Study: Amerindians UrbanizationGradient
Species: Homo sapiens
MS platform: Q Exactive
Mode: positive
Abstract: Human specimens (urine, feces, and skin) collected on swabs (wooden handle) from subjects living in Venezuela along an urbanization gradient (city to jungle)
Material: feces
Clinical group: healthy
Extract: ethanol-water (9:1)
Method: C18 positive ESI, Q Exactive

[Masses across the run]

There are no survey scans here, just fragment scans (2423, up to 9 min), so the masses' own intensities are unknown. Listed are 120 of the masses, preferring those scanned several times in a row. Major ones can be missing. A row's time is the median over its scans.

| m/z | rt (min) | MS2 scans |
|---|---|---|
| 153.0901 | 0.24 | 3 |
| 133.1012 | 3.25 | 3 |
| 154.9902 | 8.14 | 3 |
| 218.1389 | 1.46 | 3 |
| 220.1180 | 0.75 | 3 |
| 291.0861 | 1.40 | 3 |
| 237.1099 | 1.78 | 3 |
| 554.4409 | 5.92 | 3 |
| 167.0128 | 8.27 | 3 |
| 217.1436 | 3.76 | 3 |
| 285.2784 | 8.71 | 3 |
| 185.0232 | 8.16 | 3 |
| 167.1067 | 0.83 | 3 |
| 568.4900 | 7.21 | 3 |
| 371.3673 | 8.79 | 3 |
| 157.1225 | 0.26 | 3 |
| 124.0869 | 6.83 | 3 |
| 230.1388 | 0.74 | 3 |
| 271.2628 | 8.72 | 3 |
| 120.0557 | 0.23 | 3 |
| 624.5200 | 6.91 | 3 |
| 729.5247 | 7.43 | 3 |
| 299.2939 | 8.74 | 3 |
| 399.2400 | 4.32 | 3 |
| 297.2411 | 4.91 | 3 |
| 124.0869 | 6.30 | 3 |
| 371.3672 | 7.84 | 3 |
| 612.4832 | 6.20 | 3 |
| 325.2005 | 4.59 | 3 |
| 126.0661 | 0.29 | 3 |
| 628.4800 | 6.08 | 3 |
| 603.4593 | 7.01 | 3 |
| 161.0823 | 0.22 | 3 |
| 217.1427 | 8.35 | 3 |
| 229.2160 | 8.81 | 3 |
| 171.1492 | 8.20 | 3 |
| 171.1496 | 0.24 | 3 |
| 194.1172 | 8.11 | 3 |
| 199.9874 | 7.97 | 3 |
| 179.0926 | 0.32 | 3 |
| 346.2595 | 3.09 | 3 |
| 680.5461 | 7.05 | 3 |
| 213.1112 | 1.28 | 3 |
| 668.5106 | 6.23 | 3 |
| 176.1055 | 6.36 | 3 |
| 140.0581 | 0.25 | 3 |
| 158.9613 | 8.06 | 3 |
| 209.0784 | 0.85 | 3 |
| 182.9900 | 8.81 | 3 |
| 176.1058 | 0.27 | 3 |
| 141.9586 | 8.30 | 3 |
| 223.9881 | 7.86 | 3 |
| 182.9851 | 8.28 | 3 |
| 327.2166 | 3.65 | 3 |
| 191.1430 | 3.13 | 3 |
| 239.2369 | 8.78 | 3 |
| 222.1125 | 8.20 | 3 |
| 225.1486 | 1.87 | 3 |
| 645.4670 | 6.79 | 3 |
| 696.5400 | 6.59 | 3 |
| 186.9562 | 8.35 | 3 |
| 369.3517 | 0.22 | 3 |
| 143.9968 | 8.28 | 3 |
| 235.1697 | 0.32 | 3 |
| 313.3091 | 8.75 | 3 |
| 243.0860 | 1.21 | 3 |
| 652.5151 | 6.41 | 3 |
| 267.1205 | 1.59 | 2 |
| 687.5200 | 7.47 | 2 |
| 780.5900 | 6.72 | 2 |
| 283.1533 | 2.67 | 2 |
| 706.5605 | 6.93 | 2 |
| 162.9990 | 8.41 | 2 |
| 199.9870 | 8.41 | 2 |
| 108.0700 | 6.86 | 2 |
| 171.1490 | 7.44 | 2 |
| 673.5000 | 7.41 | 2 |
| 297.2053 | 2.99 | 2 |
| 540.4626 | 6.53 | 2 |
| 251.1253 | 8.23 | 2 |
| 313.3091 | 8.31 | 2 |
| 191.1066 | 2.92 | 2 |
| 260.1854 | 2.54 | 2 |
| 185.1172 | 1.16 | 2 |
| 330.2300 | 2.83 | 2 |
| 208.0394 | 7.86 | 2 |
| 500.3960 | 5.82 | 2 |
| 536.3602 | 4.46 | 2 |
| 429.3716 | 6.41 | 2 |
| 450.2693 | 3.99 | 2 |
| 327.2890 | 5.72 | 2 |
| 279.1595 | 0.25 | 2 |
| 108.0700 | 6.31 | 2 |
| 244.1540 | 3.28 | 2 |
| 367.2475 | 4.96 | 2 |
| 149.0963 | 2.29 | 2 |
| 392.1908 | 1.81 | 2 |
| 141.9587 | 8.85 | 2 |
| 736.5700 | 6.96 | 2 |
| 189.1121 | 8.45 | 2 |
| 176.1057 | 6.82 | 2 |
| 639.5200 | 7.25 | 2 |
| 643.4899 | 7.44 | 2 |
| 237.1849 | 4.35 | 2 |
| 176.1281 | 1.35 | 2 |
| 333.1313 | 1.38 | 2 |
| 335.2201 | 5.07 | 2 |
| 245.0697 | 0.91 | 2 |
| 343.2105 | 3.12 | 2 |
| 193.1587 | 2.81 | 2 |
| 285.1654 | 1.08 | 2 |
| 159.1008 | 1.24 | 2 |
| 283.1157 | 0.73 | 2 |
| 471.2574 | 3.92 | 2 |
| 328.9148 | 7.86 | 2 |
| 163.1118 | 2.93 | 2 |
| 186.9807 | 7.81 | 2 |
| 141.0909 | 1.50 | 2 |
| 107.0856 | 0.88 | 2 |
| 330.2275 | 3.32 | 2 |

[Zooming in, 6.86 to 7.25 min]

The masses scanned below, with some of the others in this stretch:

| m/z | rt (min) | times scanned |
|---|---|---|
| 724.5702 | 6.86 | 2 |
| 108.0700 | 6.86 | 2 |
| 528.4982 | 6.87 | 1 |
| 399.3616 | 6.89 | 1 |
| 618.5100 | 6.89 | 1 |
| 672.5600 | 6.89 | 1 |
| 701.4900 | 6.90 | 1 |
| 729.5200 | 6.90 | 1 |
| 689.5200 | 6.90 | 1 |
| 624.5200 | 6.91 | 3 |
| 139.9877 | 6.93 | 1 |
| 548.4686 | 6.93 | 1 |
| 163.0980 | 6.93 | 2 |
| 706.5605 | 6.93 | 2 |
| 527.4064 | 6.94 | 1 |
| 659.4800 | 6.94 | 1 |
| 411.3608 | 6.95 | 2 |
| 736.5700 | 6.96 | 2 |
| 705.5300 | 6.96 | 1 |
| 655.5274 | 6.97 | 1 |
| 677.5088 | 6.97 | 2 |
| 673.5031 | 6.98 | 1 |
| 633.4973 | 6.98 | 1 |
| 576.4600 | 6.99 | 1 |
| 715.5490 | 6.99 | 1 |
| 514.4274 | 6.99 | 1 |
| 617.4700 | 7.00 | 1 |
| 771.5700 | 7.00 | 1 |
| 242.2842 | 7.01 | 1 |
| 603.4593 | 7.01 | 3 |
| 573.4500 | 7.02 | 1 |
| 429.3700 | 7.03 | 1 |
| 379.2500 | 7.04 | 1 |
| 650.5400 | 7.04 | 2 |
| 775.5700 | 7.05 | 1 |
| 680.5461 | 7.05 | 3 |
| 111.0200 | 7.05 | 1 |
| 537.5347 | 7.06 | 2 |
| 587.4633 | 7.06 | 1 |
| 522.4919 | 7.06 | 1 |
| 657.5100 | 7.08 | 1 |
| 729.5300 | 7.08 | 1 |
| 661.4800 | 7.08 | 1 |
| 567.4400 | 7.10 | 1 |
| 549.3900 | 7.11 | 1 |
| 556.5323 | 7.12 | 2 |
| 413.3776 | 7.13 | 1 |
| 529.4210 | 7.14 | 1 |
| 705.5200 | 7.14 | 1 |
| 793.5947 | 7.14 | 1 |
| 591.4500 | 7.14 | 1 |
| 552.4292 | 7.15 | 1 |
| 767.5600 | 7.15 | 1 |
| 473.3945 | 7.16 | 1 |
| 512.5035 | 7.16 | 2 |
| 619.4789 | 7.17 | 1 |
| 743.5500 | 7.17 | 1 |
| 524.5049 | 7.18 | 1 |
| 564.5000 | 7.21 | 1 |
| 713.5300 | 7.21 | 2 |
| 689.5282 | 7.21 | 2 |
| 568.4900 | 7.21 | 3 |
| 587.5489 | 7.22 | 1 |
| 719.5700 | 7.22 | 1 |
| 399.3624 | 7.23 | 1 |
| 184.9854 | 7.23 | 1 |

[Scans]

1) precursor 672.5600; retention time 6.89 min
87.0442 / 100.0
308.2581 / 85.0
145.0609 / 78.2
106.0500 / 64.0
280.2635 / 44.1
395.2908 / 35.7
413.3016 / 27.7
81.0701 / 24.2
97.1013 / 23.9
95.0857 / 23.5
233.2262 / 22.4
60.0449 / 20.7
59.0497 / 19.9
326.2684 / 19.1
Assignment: Ion formula probably C42H74NO5+. This scan alone may not settle the call. Estimated probability 0.59.

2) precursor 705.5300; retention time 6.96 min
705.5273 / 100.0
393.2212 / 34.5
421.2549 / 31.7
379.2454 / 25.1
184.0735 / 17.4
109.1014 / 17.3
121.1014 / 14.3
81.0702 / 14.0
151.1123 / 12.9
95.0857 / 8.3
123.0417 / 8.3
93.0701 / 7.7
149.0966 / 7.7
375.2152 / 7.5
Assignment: Fragments with one fitting formula: 151.1123 C10H15O+, 109.1014 C8H13+, 95.0857 C7H11+, 93.0701 C7H9+, 81.0702 C6H9+. No confident formula. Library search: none.

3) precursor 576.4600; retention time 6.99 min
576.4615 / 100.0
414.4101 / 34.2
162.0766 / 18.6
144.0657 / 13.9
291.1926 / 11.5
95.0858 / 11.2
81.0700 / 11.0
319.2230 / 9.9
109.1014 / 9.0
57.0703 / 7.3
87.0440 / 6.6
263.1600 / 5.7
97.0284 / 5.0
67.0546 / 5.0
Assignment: [M+Na]+ of C33H63NO5; a weak lead is CC(C)CCCCCCCCCCCC(=O)OC(CCCCCCCCCCC(C)C)CC(=O)NCC(=O)O or something close to it. Another ion of the same compound would help confirm this. Estimated probability 0.51.

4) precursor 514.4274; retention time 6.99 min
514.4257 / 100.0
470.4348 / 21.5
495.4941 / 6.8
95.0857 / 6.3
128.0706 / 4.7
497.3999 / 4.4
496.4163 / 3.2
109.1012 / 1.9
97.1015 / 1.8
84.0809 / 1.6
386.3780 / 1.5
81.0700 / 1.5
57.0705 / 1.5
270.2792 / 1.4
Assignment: Losses from the precursor: NH3 to 497.3999, H2O to 496.4163. Fragments with one fitting formula: 109.1012 C8H13+, 97.1015 C7H13+, 95.0857 C7H11+, 84.0809 C5H10N+, 81.0700 C6H9+. No confident formula. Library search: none.

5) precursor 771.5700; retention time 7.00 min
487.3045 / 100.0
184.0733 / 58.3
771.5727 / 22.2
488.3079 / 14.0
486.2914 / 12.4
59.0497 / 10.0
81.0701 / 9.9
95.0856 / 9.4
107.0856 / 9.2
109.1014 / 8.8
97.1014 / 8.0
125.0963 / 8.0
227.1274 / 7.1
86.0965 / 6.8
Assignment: Fragments with one fitting formula: 109.1014 C8H13+, 107.0856 C8H11+, 95.0856 C7H11+, 81.0701 C6H9+, 59.0497 C3H7O+. No confident formula. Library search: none.

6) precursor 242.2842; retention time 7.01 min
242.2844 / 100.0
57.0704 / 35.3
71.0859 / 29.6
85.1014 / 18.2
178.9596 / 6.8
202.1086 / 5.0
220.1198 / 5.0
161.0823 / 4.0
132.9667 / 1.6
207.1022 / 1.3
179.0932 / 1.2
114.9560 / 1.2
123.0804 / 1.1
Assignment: Ion formula C16H36N+; adduct and structure open. Estimated probability 0.98. Class: Organonitrogen compounds. This scan alone may not settle the call.

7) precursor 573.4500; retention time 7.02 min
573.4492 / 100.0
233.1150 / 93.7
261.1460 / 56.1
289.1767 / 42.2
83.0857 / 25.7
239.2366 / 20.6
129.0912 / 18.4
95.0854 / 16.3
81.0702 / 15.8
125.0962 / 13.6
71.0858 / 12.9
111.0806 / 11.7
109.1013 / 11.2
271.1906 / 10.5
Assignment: Fragments with one fitting formula: 129.0912 C7H13O2+, 95.0854 C7H11+, 83.0857 C6H11+, 81.0702 C6H9+, 71.0858 C5H11+. No confident formula. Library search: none.

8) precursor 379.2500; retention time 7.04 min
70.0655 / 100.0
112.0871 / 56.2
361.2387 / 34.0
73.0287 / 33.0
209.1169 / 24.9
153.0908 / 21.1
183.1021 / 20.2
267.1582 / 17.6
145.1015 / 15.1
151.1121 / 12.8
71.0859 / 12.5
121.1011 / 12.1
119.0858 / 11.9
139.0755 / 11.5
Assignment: Losses from the precursor: H2O to 361.2387. Fragments with one fitting formula: 151.1121 C10H15O+, 145.1015 C11H13+, 73.0287 C3H5O2+, 71.0859 C5H11+, 70.0655 C4H8N+. No confident formula. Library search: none.

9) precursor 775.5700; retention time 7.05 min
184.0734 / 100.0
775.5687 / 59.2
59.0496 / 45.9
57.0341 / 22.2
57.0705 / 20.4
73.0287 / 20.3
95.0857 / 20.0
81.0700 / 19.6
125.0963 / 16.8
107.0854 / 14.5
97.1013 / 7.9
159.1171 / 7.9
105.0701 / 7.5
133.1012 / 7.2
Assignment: Fragments with one fitting formula: 95.0857 C7H11+, 73.0287 C3H5O2+, 59.0496 C3H7O+, 57.0705 C4H9+, 57.0341 C3H5O+. No confident formula. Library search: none.

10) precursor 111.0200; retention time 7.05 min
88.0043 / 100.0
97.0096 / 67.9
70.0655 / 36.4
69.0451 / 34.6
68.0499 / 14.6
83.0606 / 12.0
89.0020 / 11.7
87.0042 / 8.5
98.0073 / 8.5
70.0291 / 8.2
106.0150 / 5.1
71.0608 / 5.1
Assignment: No confident formula. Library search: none.

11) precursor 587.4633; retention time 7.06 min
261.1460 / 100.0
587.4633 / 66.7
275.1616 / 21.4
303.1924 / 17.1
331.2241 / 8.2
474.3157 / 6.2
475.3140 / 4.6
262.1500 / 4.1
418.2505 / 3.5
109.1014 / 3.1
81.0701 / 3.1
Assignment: Tentative formulas, best first: C32H63N2O7+, score 0.27. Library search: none.

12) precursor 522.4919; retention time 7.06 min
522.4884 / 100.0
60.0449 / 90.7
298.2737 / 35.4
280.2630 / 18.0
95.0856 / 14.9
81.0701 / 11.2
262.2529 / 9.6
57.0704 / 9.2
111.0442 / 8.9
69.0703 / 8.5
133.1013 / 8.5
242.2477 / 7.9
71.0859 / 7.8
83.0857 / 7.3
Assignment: Likely formula C33H65NO4 ([M+H-H2O]+, ion C33H64NO3+). Estimated probability 0.82.

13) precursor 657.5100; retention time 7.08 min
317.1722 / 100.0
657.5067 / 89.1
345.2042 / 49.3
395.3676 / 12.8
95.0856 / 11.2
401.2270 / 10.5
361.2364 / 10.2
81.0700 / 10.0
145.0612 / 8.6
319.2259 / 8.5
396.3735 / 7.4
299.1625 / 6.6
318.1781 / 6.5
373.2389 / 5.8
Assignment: Likely formula C39H70O6 ([M+Na]+, ion C39H70NaO6+). This scan alone may not settle the call. Estimated probability 0.71.

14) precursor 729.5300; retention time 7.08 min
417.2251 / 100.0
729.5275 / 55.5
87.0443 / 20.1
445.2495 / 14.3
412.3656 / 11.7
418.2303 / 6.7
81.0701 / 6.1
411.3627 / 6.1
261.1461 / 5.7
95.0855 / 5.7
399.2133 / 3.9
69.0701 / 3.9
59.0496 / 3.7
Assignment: Fragments with one fitting formula: 95.0855 C7H11+, 87.0443 C4H7O2+, 81.0701 C6H9+. No confident formula. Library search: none.

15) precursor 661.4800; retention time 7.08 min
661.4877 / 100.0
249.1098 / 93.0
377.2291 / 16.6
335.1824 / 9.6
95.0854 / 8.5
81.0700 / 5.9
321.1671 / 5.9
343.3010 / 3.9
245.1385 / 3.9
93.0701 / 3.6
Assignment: Fragments with one fitting formula: 95.0854 C7H11+, 81.0700 C6H9+. Tentative formulas, best first: C38H65N2O7+, score 0.13. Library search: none.

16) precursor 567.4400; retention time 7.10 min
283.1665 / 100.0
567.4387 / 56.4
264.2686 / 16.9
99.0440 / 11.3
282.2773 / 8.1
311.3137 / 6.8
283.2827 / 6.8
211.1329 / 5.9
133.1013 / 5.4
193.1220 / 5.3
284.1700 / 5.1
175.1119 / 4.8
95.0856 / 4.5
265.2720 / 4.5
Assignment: Ion formula probably C35H60NaO4+. Another ion of the same compound would help confirm this. Estimated probability 0.55.

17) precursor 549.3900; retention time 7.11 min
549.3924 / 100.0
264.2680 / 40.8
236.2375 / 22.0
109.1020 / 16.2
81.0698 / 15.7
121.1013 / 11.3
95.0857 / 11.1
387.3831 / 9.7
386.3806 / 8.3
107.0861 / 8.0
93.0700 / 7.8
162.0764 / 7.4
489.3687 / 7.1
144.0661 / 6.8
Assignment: Losses from the precursor: C2H4O2 to 489.3687. Tentative formulas, best first: C31H53N2O6+, score 0.52. Assuming C31H53N2O6+: fragments: 264.2680 C18H34N+, 236.2375 C16H30N+. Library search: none.

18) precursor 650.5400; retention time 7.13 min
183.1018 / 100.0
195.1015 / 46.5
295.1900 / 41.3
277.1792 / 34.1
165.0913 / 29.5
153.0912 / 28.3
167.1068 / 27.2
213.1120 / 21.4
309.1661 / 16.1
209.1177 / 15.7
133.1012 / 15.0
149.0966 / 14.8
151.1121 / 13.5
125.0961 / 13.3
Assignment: Fragments with one fitting formula: 151.1121 C10H15O+, 149.0966 C10H13O+. No confident formula. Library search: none.

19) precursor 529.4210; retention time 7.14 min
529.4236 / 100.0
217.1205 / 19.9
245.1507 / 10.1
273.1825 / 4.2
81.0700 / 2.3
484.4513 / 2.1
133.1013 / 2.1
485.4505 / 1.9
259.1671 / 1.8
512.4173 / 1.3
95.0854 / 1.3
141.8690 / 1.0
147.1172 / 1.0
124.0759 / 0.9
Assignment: Fragments with one fitting formula: 95.0854 C7H11+, 81.0700 C6H9+. No confident formula. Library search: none.

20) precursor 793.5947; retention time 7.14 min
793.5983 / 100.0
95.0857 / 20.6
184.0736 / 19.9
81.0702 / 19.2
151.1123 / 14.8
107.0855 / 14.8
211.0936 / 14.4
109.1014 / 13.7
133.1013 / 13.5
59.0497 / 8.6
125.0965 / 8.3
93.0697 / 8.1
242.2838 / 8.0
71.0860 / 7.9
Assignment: Fragments with one fitting formula: 151.1123 C10H15O+, 109.1014 C8H13+, 107.0855 C8H11+, 95.0857 C7H11+, 81.0702 C6H9+. No confident formula. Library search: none.

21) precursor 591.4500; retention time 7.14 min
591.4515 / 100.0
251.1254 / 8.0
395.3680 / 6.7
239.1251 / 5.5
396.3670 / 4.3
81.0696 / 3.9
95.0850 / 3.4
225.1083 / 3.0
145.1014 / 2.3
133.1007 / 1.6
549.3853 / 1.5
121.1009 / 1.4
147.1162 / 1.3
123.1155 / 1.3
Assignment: Fragments with one fitting formula: 147.1162 C11H15+, 145.1014 C11H13+, 95.0850 C7H11+, 81.0696 C6H9+. No confident formula. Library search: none.

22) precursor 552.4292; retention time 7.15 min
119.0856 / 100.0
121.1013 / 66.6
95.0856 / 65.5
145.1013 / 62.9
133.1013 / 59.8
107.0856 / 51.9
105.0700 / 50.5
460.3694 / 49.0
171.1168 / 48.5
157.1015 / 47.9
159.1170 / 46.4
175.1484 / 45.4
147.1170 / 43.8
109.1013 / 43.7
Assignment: Fragments with one fitting formula: 145.1013 C11H13+, 119.0856 C9H11+, 107.0856 C8H11+, 105.0700 C8H9+, 95.0856 C7H11+. No confident formula. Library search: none.

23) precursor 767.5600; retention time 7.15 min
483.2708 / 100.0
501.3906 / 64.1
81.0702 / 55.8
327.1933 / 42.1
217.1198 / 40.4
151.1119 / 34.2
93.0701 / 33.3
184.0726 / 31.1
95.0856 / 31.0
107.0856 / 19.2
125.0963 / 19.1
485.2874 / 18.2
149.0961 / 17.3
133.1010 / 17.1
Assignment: Fragments with one fitting formula: 107.0856 C8H11+, 95.0856 C7H11+, 93.0701 C7H9+, 81.0702 C6H9+. No confident formula. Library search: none.

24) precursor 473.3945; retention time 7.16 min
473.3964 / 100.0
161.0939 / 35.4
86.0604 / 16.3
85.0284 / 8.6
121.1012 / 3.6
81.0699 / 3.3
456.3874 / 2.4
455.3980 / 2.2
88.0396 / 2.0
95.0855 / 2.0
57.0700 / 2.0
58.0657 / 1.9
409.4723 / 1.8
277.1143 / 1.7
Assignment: Fragments with one fitting formula: 95.0855 C7H11+, 88.0396 C3H6NO2+, 86.0604 C4H8NO+, 85.0284 C4H5O2+, 81.0699 C6H9+. No confident formula. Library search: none.

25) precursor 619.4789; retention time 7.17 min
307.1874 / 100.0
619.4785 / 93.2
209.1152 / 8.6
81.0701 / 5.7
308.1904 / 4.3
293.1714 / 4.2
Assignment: Ion formula probably C33H68N2O6P+. This scan alone may not settle the call.

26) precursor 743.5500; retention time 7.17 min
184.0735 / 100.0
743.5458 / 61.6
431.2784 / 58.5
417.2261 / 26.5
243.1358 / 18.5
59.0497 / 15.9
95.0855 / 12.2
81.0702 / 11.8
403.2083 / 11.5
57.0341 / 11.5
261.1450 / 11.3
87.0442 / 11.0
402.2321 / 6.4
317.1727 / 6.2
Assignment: Fragments with one fitting formula: 95.0855 C7H11+, 87.0442 C4H7O2+, 81.0702 C6H9+, 59.0497 C3H7O+, 57.0341 C3H5O+. No confident formula. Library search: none.

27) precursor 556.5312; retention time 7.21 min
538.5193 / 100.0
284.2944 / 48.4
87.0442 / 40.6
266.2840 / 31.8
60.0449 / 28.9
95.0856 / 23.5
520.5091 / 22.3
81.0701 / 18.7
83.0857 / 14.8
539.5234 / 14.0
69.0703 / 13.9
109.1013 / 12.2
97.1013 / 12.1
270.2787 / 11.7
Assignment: Losses from the precursor: H2O to 538.5193, 2 H2O to 520.5091. Assigned product ions: 538.5193 C34H68NO3+, 284.2944 C18H38NO+, 266.2840 C18H36N+, 95.0856 C7H11+, 87.0442 C4H7O2+, 60.0449 C2H6NO+. Likely formula C34H69NO4 ([M+H]+, ion C34H70NO4+). Estimated probability 0.99.

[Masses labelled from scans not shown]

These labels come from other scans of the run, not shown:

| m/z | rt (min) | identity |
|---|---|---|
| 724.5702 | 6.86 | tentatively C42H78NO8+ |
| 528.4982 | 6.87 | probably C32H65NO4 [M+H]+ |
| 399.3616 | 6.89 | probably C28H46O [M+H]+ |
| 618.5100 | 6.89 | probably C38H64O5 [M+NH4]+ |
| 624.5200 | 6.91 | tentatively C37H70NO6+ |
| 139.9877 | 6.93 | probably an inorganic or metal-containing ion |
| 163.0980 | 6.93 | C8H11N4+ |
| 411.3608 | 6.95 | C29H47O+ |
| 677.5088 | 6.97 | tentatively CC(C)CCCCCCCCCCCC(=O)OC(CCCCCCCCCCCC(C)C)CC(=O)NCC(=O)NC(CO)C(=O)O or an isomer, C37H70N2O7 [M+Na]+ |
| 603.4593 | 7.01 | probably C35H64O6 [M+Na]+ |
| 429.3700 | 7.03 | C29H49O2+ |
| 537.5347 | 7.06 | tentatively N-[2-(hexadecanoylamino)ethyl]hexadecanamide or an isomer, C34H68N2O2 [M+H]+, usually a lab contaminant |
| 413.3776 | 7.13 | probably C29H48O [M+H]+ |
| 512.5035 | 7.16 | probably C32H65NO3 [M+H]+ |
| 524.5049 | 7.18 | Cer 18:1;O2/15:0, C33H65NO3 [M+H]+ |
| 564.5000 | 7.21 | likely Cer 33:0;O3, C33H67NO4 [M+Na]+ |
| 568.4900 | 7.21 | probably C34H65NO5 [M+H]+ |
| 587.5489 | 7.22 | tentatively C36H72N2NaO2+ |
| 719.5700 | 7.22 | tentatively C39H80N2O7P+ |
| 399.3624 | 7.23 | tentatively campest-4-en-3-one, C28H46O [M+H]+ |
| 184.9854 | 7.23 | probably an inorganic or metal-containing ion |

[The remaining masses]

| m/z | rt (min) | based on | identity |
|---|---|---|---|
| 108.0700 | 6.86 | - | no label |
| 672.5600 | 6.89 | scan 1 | tentatively C42H74NO5+ |
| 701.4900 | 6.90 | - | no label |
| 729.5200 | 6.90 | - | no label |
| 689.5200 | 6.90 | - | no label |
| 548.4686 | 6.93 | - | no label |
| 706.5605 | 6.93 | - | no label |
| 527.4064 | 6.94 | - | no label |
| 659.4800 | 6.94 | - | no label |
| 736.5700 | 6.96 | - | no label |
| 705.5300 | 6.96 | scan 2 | no label |
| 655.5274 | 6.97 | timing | probably [M+H]+ of the molecule that gives 677.5088 (C37H70N2O7) |
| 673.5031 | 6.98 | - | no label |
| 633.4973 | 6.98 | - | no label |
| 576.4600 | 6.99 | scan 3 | tentatively CC(C)CCCCCCCCCCCC(=O)OC(CCCCCCCCCCC(C)C)CC(=O)NCC(=O)O or an isomer, C33H63NO5 [M+Na]+ |
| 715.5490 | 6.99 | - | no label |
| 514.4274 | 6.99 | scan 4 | no label |
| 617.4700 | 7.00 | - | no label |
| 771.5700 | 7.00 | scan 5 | no label |
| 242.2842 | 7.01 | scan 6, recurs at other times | probably C16H36N+ (perhaps background, or a peak's tail) |
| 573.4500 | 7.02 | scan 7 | no label |
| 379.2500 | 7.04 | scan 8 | no label |
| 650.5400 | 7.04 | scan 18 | no label |
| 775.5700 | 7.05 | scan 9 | no label |
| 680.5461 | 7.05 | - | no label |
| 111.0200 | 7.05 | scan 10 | no label |
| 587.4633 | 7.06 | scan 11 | no label |
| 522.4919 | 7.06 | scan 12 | probably C33H65NO4 [M+H-H2O]+ |
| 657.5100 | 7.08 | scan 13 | probably C39H70O6 [M+Na]+ |
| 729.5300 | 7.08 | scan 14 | no label |
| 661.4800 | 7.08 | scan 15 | no label |
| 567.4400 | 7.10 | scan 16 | tentatively C35H60NaO4+ |
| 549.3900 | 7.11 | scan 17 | no label |
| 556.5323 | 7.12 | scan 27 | probably C34H69NO4 [M+H]+ |
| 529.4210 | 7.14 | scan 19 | no label |
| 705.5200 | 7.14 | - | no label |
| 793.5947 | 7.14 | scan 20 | no label |
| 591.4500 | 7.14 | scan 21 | no label |
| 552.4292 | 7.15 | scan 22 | no label |
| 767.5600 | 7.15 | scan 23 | no label |
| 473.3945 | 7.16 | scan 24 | no label |
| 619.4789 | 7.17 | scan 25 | tentatively C33H68N2O6P+ |
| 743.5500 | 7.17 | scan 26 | no label |
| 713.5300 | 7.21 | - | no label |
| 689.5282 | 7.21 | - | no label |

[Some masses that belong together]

- At 6.97 min, 2 masses probably come from one molecule, tentatively CC(C)CCCCCCCCCCCC(=O)OC(CCCCCCCCCCCC(C)C)CC(=O)NCC(=O)NC(CO)C(=O)O or an isomer (C37H70N2O7): 677.5088 [M+Na]+ and 655.5274 [M+H]+.